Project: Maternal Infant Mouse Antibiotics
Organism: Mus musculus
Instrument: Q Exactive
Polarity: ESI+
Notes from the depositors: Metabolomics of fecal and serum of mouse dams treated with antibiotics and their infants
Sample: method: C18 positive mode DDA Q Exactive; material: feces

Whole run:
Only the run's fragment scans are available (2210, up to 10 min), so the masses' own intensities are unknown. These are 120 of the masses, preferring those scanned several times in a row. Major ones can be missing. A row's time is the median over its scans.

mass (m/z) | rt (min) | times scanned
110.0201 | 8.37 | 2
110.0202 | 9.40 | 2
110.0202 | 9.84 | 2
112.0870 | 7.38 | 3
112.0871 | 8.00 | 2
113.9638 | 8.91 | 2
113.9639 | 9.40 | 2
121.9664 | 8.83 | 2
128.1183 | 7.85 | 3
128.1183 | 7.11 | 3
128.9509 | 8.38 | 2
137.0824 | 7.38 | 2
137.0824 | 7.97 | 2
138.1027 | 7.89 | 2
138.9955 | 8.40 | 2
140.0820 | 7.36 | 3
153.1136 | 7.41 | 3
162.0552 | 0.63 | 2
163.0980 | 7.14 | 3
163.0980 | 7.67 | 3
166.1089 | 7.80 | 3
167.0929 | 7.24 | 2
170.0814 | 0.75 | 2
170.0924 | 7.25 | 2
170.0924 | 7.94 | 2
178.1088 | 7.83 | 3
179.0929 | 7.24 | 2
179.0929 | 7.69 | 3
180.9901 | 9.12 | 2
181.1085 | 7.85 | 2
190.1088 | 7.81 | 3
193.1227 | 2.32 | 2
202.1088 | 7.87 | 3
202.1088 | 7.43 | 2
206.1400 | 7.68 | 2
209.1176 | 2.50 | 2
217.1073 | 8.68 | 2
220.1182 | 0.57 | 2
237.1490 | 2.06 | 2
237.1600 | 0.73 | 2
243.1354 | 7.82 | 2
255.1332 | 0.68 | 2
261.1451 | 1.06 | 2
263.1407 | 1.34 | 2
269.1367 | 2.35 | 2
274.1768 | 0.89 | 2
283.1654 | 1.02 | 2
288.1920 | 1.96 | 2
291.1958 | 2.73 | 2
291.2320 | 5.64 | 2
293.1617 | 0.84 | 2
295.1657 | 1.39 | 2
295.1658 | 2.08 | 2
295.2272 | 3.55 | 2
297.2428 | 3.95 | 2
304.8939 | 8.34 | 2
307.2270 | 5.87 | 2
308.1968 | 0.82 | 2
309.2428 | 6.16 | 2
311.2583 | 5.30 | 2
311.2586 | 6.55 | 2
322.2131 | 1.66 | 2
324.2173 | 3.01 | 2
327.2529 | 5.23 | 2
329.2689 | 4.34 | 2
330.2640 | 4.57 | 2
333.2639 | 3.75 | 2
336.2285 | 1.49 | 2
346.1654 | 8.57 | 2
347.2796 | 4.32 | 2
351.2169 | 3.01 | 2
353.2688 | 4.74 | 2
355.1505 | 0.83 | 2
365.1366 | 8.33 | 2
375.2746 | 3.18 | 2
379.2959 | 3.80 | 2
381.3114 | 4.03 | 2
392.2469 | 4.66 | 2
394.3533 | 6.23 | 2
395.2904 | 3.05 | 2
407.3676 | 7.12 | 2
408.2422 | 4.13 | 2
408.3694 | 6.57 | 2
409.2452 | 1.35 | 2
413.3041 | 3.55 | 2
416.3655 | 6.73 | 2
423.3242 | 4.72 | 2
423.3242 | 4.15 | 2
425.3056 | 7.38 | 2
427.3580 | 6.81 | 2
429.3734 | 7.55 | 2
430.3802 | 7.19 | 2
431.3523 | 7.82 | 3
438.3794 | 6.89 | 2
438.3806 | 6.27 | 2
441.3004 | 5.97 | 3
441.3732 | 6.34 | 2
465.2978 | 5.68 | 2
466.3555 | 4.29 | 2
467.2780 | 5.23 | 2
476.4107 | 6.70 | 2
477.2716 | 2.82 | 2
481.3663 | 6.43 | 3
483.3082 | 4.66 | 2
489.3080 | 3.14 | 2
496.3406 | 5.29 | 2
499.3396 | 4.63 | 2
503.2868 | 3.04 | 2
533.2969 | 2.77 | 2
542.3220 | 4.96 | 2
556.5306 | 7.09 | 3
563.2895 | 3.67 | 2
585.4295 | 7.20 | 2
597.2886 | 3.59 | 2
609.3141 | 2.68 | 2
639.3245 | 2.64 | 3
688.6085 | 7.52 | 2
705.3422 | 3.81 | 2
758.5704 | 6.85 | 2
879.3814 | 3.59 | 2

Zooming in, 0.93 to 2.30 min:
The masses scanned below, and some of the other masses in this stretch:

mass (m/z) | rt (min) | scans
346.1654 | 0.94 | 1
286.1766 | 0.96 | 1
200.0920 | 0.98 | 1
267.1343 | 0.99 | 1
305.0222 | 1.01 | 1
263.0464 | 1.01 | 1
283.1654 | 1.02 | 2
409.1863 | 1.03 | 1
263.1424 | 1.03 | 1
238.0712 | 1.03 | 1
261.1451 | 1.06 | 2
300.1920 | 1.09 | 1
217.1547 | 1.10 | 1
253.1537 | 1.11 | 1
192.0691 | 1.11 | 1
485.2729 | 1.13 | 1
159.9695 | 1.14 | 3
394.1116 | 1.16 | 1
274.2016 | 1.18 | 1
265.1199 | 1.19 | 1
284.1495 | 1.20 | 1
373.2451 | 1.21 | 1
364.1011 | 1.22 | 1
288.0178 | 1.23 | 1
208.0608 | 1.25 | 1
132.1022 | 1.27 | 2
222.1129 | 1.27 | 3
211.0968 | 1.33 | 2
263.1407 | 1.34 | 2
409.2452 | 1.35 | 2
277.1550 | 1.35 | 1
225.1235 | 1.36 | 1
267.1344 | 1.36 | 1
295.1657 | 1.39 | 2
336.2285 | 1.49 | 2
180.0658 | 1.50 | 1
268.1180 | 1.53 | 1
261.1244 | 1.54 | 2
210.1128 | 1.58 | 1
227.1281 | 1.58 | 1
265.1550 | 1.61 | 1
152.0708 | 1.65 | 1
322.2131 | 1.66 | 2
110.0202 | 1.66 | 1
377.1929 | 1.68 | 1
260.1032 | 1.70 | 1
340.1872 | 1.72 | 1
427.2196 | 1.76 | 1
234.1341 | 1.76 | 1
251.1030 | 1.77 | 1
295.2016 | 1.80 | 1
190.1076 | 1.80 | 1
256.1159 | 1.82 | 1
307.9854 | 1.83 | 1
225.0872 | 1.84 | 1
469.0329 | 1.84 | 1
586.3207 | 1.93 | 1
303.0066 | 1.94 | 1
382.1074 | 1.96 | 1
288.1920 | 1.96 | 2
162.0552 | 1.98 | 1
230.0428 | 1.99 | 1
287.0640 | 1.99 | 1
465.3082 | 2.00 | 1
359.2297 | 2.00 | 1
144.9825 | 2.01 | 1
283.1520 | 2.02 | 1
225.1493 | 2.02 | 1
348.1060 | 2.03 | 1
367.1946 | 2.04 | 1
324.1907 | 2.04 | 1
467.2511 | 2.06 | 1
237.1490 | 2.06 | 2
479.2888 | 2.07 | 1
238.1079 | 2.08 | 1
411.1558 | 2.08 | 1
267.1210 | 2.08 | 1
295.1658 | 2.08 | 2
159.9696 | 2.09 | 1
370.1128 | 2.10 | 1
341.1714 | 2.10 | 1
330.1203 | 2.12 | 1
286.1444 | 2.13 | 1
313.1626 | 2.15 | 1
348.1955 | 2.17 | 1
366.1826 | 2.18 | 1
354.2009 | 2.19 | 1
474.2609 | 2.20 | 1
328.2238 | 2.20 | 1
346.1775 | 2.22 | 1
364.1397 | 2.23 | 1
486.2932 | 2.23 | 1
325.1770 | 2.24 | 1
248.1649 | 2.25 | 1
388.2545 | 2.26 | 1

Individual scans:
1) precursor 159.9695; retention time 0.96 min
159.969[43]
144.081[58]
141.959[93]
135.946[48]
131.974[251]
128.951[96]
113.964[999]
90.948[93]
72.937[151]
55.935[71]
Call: Likely inorganic or metal-containing ion. Estimated probability 0.80.

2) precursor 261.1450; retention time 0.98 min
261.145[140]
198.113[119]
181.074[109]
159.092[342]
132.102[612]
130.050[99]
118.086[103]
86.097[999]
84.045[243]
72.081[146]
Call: Formula C11H20N2O5, ion [M+H]+. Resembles gamma-Glutamylleucine (CC(C)CC(N=C(O)CCC(N)C(=O)O)C(=O)O) but not peak for peak; possibly an isomer. Belongs to Organic acids and derivatives > Carboxylic acids and derivatives.
Peak assignments:
84.045 = C4H6NO+ (loss of C7H15NO4)
86.097 = C5H12N+ (loss of C6H9NO5)
130.050 = C5H8NO3+ (loss of C6H13NO2)
132.102 = C6H14NO2+ (loss of C5H7NO3)
198.113 = C10H16NO3+ (loss of CH5NO2)
261.145 = C11H21N2O5+ (precursor)

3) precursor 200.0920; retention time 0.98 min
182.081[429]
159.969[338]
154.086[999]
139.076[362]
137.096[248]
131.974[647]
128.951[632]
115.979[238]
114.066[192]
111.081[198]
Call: The ion is C9H14NO4+.

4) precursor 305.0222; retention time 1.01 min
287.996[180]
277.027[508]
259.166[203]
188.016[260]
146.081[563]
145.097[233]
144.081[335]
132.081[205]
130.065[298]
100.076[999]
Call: Probably not a sample metabolite as such: iron adduct ion, FeC12H13N2O4+. This scan alone may not settle the call. Estimated probability 0.69.

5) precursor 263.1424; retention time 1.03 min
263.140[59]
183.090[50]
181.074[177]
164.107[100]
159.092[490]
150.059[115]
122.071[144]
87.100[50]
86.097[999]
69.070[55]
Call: [M+H]+ of C11H22N2O3S. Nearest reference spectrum H-Ile-Met-OH, CCC(C)C(N)C(=O)NC(CCSC)C(=O)O; the fit is partial, so an isomer is as likely. Belongs to Carboxylic acids and derivatives.
Peak assignments:
69.070 = C5H9+ (loss of C6H14N2O3S)
86.097 = C5H12N+ (loss of C6H11NO3S)
150.059 = C5H12NO2S+ (loss of C6H11NO)
263.140 = C11H23N2O3S+ (precursor)

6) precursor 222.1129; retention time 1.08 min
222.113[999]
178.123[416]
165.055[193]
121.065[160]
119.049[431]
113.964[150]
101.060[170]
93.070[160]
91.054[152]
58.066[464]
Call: The ion is C12H16NO3+. Estimated probability 1.00.
Peak assignments:
58.066 = C3H8N+ (loss of C9H8O3)
91.054 = C7H7+ (loss of C5H9NO3)
93.070 = C7H9+ (loss of C5H7NO3)
101.060 = C5H9O2+ (loss of C7H7NO)
119.049 = C8H7O+ (loss of C4H9NO2)
121.065 = C8H9O+ (loss of C4H7NO2)
165.055 = C9H9O3+ (loss of C3H7N)
178.123 = C11H16NO+ (loss of CO2)
222.113 = C12H16NO3+ (precursor)

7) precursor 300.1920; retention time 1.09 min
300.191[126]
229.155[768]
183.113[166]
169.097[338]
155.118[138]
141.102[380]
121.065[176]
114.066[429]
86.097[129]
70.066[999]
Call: Likely formula C14H25N3O4 ([M+H]+, ion C14H26N3O4+). Estimated probability 0.98.
Candidates for C14H25N3O4 [M+H]+, with the chance of each:
Ala-Pro-Ile, CCC(C)C(NC(=O)C1CCCN1C(=O)C(C)N)C(=O)O, p=8%
Ala-Pro-Leu, CC(C)CC(NC(=O)C1CCCN1C(=O)C(C)N)C(=O)O, p=3%
something else, p=89%
Peak assignments:
70.066 = C4H8N+
86.097 = C5H12N+
114.066 = C4H8N3O+ (loss of C10H18O3)
121.065 = C8H9O+ (loss of C6H17N3O3)
141.102 = C7H13N2O+ (loss of C7H13NO3)
155.118 = C8H15N2O+ (loss of C6H11NO3)
169.097 = C8H13N2O2+ (loss of C6H13NO2)
183.113 = C9H15N2O2+ (loss of C5H11NO2)
229.155 = C11H21N2O3+ (loss of C3H5NO)
300.191 = C14H26N3O4+ (precursor)

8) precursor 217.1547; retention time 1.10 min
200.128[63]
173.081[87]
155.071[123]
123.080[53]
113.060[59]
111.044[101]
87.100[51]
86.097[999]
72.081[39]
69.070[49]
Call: Likely formula C10H20N2O3 ([M+H]+, ion C10H21N2O3+). Estimated probability 0.75. Class: Carboxylic acids and derivatives.
Peak assignments:
69.070 = C5H9+ (loss of C5H12N2O3)
86.097 = C5H12N+ (loss of C5H9NO3)
111.044 = C6H7O2+
113.060 = C6H9O2+ (loss of C4H12N2O)
123.080 = C8H11O+
200.128 = C10H18NO3+ (loss of NH3)

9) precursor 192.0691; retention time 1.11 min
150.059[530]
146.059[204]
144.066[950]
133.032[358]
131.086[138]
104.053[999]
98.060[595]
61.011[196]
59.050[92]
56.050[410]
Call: N-acetyl-dl-methionine, C7H13NO3S, [M+H]+, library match (level 2). SMILES CSCCC(NC(C)=O)C(=O)O Alternative with the same formula: CCCC(=O)NC(CS)C(=O)O. Compound class: Organic acids and derivatives > Carboxylic acids and derivatives.
Peak assignments:
56.050 = C3H6N+ (loss of C4H8O3S)
61.011 = C2H5S+ (loss of C5H9NO3)
98.060 = C5H8NO+ (loss of C2H6O2S)
104.053 = C4H10NS+ (loss of C3H4O3)
133.032 = C5H9O2S+ (loss of C2H5NO)
144.066 = C6H10NO3+ (loss of CH4S)
150.059 = C5H12NO2S+ (loss of C2H2O)

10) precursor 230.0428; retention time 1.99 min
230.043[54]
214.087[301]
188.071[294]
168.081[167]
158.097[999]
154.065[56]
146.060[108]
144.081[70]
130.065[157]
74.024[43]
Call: Tentative composition C10H9NNaO4+. Another ion of the same compound would help confirm this. Much of the strong signal is not assigned to this ion.

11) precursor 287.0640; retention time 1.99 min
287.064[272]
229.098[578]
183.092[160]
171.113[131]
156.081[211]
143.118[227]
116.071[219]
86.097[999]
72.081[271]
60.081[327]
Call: Tentative composition C12H12N2NaO5+. Another ion of the same compound would help confirm this.

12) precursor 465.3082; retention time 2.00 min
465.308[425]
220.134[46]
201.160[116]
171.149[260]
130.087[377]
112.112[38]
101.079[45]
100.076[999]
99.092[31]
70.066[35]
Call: Tentative composition C24H41N4O5+. Estimated probability 0.76.
Peak assignments:
100.076 = C5H10NO+
130.087 = C6H12NO2+
171.149 = C9H19N2O+
201.160 = C10H21N2O2+
220.134 = C13H18NO2+
465.308 = C24H41N4O5+ (precursor)

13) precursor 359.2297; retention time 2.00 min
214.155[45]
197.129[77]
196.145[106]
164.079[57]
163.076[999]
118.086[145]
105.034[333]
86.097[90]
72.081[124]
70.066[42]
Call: [M+H]+ of C16H30N4O5; a weak lead is Gln-Leu-Val, CC(C)CC(NC(=O)C(N)CCC(N)=O)C(=O)NC(C(=O)O)C(C)C or something close to it. Estimated probability 0.50.
Peak assignments:
70.066 = C4H8N+
72.081 = C4H10N+
86.097 = C5H12N+
105.034 = C7H5O+
118.086 = C5H12NO2+
163.076 = C10H11O2+
196.145 = C10H18N3O+ (loss of C6H13NO4)
197.129 = C10H17N2O2+ (loss of C6H14N2O3)
214.155 = C10H20N3O2+ (loss of C6H11NO3)

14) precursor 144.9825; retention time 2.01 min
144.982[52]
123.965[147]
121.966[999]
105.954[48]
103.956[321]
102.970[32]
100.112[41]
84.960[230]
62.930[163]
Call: Likely inorganic or metal-containing ion. Estimated probability 0.80.

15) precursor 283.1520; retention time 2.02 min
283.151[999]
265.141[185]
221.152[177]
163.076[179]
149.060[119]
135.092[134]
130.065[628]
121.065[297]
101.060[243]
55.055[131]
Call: Tentative composition C13H24NaO5+. This scan alone may not settle the call. Estimated probability 0.76.
Peak assignments:
55.055 = C4H7+
101.060 = C5H9O2+ (loss of C8H15NaO3)
121.065 = C8H9O+
149.060 = C9H9O2+
163.076 = C10H11O2+
221.152 = C12H22NaO2+ (loss of CH2O3)
265.141 = C13H22NaO4+ (loss of H2O)
283.151 = C13H24NaO5+ (precursor)

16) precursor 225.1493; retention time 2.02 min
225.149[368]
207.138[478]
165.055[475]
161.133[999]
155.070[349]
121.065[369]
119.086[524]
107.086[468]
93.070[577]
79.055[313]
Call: Precursor loses H2O to 207.138, CH2O2 + H2O to 161.133. Low-mass fragments fit 161.133 C12H17+, 155.070 C8H11O3+, 121.065 C8H9O+, 119.086 C9H11+, 107.086 C8H11+, 93.070 C7H9+, 79.055 C6H7+. Formula: undetermined. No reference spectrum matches.

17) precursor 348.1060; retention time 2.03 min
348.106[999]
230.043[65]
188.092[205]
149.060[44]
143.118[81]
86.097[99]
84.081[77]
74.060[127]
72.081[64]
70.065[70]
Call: Low-mass fragments fit 143.118 C7H15N2O+, 86.097 C5H12N+, 84.081 C5H10N+, 74.060 C3H8NO+, 72.081 C4H10N+, 70.065 C4H8N+. Often a marker: 86.097 (leucine or isoleucine immonium), 84.081 (lysine or pipecolate immonium), 70.065 (proline immonium); isomers are possible. Formula candidates: C10H23NO10P+ 0.38. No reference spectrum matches.

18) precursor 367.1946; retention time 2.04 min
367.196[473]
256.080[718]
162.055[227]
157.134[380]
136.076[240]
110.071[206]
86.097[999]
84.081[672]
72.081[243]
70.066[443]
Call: Low-mass fragments fit 157.134 C8H17N2O+, 136.076 C8H10NO+, 110.071 C5H8N3+, 86.097 C5H12N+, 84.081 C5H10N+, 72.081 C4H10N+, 70.066 C4H8N+. Often a marker: 136.076 (tyrosine immonium), 110.071 (histidine immonium), 86.097 (leucine or isoleucine immonium); isomers are possible. Formula: undetermined. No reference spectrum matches.

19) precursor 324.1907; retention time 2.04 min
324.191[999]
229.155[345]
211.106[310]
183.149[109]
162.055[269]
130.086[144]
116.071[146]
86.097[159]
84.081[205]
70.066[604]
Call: Tentative composition C16H26N3O4+. This scan alone may not settle the call. Estimated probability 0.52.
Peak assignments:
70.066 = C4H8N+
84.081 = C5H10N+
86.097 = C5H12N+
116.071 = C5H10NO2+
130.086 = C6H12NO2+ (loss of C10H14N2O2)
162.055 = C9H8NO2+ (loss of C7H18N2O2)
183.149 = C10H19N2O+ (loss of C6H7NO3)
229.155 = C11H21N2O3+ (loss of C5H5NO)
324.191 = C16H26N3O4+ (precursor)

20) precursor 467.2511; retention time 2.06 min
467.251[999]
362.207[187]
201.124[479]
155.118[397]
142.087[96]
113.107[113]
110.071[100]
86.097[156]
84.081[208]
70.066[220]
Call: Likely formula C22H34N4O7 ([M+H]+, ion C22H35N4O7+). Estimated probability 0.80. Class: Carboxylic acids and derivatives. This scan alone may not settle the call.
Candidates for C22H34N4O7 [M+H]+, with the chance of each:
CC(=O)NC(CCCCN=c1ccn(CCCCC(NC(C)=O)C(=O)O)c(C)c1O)C(=O)O, p=11%
something else, p=89%
Peak assignments:
70.066 = C4H8N+
84.081 = C5H10N+
86.097 = C5H12N+
110.071 = C5H8N3+
113.107 = C6H13N2+
142.087 = C7H12NO2+
155.118 = C8H15N2O+
201.124 = C9H17N2O3+
362.207 = C19H28N3O4+ (loss of C3H7NO3)
467.251 = C22H35N4O7+ (precursor)

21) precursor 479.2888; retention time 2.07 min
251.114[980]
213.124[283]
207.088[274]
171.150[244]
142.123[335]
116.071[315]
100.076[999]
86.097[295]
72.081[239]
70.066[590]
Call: Low-mass fragments fit 171.150 C9H19N2O+, 142.123 C8H16NO+, 116.071 C5H10NO2+, 100.076 C5H10NO+, 86.097 C5H12N+, 72.081 C4H10N+, 70.066 C4H8N+. Often a marker: 86.097 (leucine or isoleucine immonium), 70.066 (proline immonium); isomers are possible. Formula: undetermined. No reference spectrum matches.

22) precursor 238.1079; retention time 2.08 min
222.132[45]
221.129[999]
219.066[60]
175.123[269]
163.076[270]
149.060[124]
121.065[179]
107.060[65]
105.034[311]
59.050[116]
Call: Tentative composition C12H16NO4+. Much of the strong signal is not assigned to this ion.

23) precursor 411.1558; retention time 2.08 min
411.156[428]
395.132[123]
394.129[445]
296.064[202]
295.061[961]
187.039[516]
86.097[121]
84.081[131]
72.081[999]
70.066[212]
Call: Precursor loses NH3 to 394.129. Formula candidates: C22H23N2O6+ 0.90. The first would be C22H22N2O6 as [M+H]+. Assuming C22H23N2O6+: assigned ions: 394.129 C22H20NO6+, 295.061 C17H11O5+, 187.039 C11H7O3+, 86.097 C5H12N+, 84.081 C5H10N+, 72.081 C4H10N+, 70.066 C4H8N+. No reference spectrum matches.

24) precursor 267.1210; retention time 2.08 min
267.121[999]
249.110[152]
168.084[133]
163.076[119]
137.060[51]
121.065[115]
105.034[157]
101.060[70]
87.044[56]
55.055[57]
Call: Precursor loses H2O to 249.110. Low-mass fragments fit 137.060 C8H9O2+, 121.065 C8H9O+, 101.060 C5H9O2+, 87.044 C4H7O2+, 55.055 C4H7+. Formula: undetermined. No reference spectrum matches.

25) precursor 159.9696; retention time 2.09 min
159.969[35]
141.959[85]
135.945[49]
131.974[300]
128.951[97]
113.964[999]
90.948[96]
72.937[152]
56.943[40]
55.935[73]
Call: Likely inorganic or metal-containing ion. Estimated probability 0.80.

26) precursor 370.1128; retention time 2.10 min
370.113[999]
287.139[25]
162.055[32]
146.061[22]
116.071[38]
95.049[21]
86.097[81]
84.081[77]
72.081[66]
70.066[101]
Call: Tentative composition C15H17N5NaO5+. Another ion of the same compound would help confirm this. Estimated probability 0.69.
Peak assignments:
70.066 = C4H8N+
72.081 = C4H10N+
84.081 = C5H10N+
86.097 = C5H12N+
95.049 = C6H7O+
116.071 = C5H10NO2+
146.061 = C9H8NO+
162.055 = C9H8NO2+
370.113 = C15H17N5NaO5+ (precursor)

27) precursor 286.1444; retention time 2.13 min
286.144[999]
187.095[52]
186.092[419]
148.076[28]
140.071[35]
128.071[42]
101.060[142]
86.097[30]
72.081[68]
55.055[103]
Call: The ion is C17H20NO3+. Estimated probability 1.00.
Peak assignments:
55.055 = C4H7+
72.081 = C4H10N+
86.097 = C5H12N+
101.060 = C5H9O2+ (loss of C12H11NO)
128.071 = C6H10NO2+ (loss of C11H10O)
140.071 = C7H10NO2+ (loss of C10H10O)
148.076 = C9H10NO+ (loss of C8H10O2)
186.092 = C12H12NO+ (loss of C5H8O2)
286.144 = C17H20NO3+ (precursor)

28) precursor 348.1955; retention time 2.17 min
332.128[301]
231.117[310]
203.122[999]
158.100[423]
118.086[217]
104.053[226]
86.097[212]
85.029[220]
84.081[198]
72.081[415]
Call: [M+H]+ of C15H29N3O4S; a weak lead is Met-Val-Val, CSCCC(N)C(=O)NC(C(=O)NC(C(=O)O)C(C)C)C(C)C or something close to it. Estimated probability 0.58. Class: Carboxylic acids and derivatives.
Peak assignments:
72.081 = C4H10N+
84.081 = C5H10N+
85.029 = C4H5O2+
86.097 = C5H12N+
104.053 = C4H10NS+
118.086 = C5H12NO2+
158.100 = C8H16NS+ (loss of C7H14N2O4)
203.122 = C9H19N2OS+ (loss of C6H11NO3)
231.117 = C10H19N2O2S+ (loss of C5H11NO2)

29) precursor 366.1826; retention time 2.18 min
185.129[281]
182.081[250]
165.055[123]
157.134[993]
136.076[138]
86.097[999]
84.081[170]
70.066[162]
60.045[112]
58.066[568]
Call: Low-mass fragments fit 157.134 C8H17N2O+, 136.076 C8H10NO+, 86.097 C5H12N+, 84.081 C5H10N+, 70.066 C4H8N+, 60.045 C2H6NO+, 58.066 C3H8N+. Often a marker: 86.097 (leucine or isoleucine immonium), 84.081 (lysine or pipecolate immonium), 70.066 (proline immonium); isomers are possible. Formula: undetermined. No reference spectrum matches.

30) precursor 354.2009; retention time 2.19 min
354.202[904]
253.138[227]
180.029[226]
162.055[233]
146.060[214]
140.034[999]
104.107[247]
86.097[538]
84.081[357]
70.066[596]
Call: Tentative composition C15H29N3NaO5+. Another ion of the same compound would help confirm this. Estimated probability 0.73.
Peak assignments:
70.066 = C4H8N+
84.081 = C5H10N+
86.097 = C5H12N+
104.107 = C5H14NO+
140.034 = C6H6NO3+
146.060 = C9H8NO+
162.055 = C9H8NO2+
180.029 = C8H6NO4+
354.202 = C15H29N3NaO5+ (precursor)

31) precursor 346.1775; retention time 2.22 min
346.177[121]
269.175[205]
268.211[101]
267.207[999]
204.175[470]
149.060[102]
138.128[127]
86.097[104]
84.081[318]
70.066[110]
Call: Low-mass fragments fit 138.128 C9H16N+, 86.097 C5H12N+, 84.081 C5H10N+, 70.066 C4H8N+. Often a marker: 84.081 (lysine or pipecolate immonium); isomers are possible. Formula: undetermined. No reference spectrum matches.

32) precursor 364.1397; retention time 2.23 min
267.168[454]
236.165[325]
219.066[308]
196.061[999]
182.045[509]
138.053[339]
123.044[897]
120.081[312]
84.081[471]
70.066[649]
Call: Tentative composition C18H22NO7+. Estimated probability 0.65.
Peak assignments:
70.066 = C4H8N+
84.081 = C5H10N+
120.081 = C8H10N+
123.044 = C7H7O2+
182.045 = C8H8NO4+ (loss of C10H14O3)
196.061 = C9H10NO4+ (loss of C9H12O3)
219.066 = C12H11O4+ (loss of C6H11NO3)

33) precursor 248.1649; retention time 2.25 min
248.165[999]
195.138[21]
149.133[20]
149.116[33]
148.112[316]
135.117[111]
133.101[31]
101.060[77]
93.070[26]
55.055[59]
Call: The ion is C15H22NO2+. Estimated probability 0.99.
Peak assignments:
55.055 = C4H7+ (loss of C11H15NO2)
93.070 = C7H9+ (loss of C8H13NO2)
101.060 = C5H9O2+ (loss of C10H13N)
133.101 = C10H13+ (loss of C5H9NO2)
135.117 = C10H15+ (loss of C5H7NO2)
148.112 = C10H14N+ (loss of C5H8O2)
149.133 = C11H17+ (loss of C4H5NO2)
195.138 = C12H19O2+ (loss of C3H3N)
248.165 = C15H22NO2+ (precursor)

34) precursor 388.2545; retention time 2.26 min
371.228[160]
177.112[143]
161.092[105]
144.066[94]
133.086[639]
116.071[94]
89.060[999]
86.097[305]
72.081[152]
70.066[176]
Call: The ion is C16H38NO9+. Estimated probability 0.99. Class: Organooxygen compounds.
Peak assignments:
89.060 = C4H9O2+
133.086 = C6H13O3+
177.112 = C8H17O4+
371.228 = C16H35O9+ (loss of NH3)

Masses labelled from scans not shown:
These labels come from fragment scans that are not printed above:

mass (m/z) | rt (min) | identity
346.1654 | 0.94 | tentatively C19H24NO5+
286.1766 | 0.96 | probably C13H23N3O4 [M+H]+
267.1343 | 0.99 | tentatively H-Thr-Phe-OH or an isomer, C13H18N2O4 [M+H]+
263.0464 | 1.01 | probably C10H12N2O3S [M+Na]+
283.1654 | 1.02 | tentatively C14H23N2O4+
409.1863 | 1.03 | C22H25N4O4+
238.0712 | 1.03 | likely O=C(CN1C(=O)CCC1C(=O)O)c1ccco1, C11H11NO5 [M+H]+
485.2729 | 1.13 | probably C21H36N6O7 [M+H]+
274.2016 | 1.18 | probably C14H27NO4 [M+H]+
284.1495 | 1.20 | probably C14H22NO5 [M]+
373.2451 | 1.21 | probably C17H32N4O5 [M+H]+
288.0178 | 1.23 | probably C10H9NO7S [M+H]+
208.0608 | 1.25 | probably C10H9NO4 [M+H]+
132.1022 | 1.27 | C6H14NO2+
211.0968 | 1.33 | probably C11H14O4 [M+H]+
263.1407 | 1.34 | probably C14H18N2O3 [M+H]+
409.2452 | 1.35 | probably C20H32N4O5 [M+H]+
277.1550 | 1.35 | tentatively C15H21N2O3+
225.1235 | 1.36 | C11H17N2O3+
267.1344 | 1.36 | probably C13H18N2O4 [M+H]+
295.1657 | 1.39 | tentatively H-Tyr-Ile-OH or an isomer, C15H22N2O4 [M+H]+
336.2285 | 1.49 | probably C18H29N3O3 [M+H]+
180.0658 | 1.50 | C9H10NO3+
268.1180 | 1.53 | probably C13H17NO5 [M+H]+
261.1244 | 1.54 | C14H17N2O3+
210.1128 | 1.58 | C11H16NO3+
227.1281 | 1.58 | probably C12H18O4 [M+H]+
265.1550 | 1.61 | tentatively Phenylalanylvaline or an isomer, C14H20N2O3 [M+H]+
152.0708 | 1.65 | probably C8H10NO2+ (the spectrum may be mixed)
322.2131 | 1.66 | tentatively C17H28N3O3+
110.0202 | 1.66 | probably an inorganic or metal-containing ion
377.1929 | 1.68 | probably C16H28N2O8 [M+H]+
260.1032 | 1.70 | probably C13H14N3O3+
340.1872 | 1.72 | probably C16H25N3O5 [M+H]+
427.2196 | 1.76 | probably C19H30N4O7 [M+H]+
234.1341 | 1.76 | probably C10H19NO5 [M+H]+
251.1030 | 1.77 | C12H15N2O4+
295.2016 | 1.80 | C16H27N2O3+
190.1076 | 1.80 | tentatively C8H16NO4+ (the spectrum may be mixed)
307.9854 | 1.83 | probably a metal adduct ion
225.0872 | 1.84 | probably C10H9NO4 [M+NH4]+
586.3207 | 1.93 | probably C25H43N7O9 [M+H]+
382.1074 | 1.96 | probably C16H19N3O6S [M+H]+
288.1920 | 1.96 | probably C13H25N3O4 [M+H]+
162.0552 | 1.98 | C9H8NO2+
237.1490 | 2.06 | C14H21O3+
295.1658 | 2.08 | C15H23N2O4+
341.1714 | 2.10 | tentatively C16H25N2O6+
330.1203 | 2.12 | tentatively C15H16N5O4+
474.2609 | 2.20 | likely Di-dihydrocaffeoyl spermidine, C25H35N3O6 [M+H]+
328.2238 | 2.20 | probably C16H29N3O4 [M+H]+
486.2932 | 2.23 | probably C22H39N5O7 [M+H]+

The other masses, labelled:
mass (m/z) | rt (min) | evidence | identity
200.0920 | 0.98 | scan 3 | probably C9H14NO4+
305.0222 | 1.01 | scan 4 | probably an iron adduct ion
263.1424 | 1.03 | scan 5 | tentatively H-Ile-Met-OH or an isomer, C11H22N2O3S [M+H]+
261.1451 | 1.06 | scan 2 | tentatively gamma-Glutamylleucine or an isomer, C11H20N2O5 [M+H]+
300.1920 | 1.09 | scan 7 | probably C14H25N3O4 [M+H]+
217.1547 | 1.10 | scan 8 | probably C10H20N2O3 [M+H]+
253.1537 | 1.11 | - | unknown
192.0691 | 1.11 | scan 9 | putatively N-acetyl-dl-methionine or an isomer, C7H13NO3S [M+H]+
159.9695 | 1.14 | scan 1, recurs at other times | probably an inorganic or metal-containing ion (perhaps background, or a peak's tail)
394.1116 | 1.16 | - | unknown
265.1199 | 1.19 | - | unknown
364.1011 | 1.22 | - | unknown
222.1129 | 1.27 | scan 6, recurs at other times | C12H16NO3+ (perhaps background, or a peak's tail)
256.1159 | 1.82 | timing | probably [M+Na]+ of the molecule that gives 234.1341 (C10H19NO5)
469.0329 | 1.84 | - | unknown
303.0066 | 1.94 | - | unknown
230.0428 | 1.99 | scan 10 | tentatively C10H9NNaO4+ (the spectrum may be mixed)
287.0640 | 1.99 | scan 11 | tentatively C12H12N2NaO5+
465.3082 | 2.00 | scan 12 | tentatively C24H41N4O5+
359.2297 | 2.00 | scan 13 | tentatively Gln-Leu-Val or an isomer, C16H30N4O5 [M+H]+
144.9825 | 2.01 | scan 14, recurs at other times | probably an inorganic or metal-containing ion (perhaps background, or a peak's tail)
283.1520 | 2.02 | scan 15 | tentatively C13H24NaO5+
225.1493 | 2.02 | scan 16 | unknown
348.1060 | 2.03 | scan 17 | unknown
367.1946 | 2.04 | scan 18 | unknown
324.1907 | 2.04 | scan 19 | tentatively C16H26N3O4+
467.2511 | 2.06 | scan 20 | probably C22H34N4O7 [M+H]+
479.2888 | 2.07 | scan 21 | unknown
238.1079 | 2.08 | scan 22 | tentatively C12H16NO4+ (the spectrum may be mixed)
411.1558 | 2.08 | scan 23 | unknown
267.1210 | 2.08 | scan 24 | unknown
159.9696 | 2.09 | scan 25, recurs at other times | probably an inorganic or metal-containing ion (perhaps background, or a peak's tail)
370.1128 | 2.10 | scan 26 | tentatively C15H17N5NaO5+
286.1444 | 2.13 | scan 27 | C17H20NO3+
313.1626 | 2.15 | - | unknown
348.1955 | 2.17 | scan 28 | tentatively Met-Val-Val or an isomer, C15H29N3O4S [M+H]+
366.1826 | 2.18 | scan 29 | unknown
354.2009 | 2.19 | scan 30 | tentatively C15H29N3NaO5+
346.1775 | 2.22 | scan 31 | unknown
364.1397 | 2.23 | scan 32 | tentatively C18H22NO7+
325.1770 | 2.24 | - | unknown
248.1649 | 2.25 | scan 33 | C15H22NO2+
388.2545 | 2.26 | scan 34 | C16H38NO9+

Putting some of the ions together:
- At 1.76 min, 2 masses probably come from one molecule, C10H19NO5: 234.1341 [M+H]+ and 256.1159 [M+Na]+.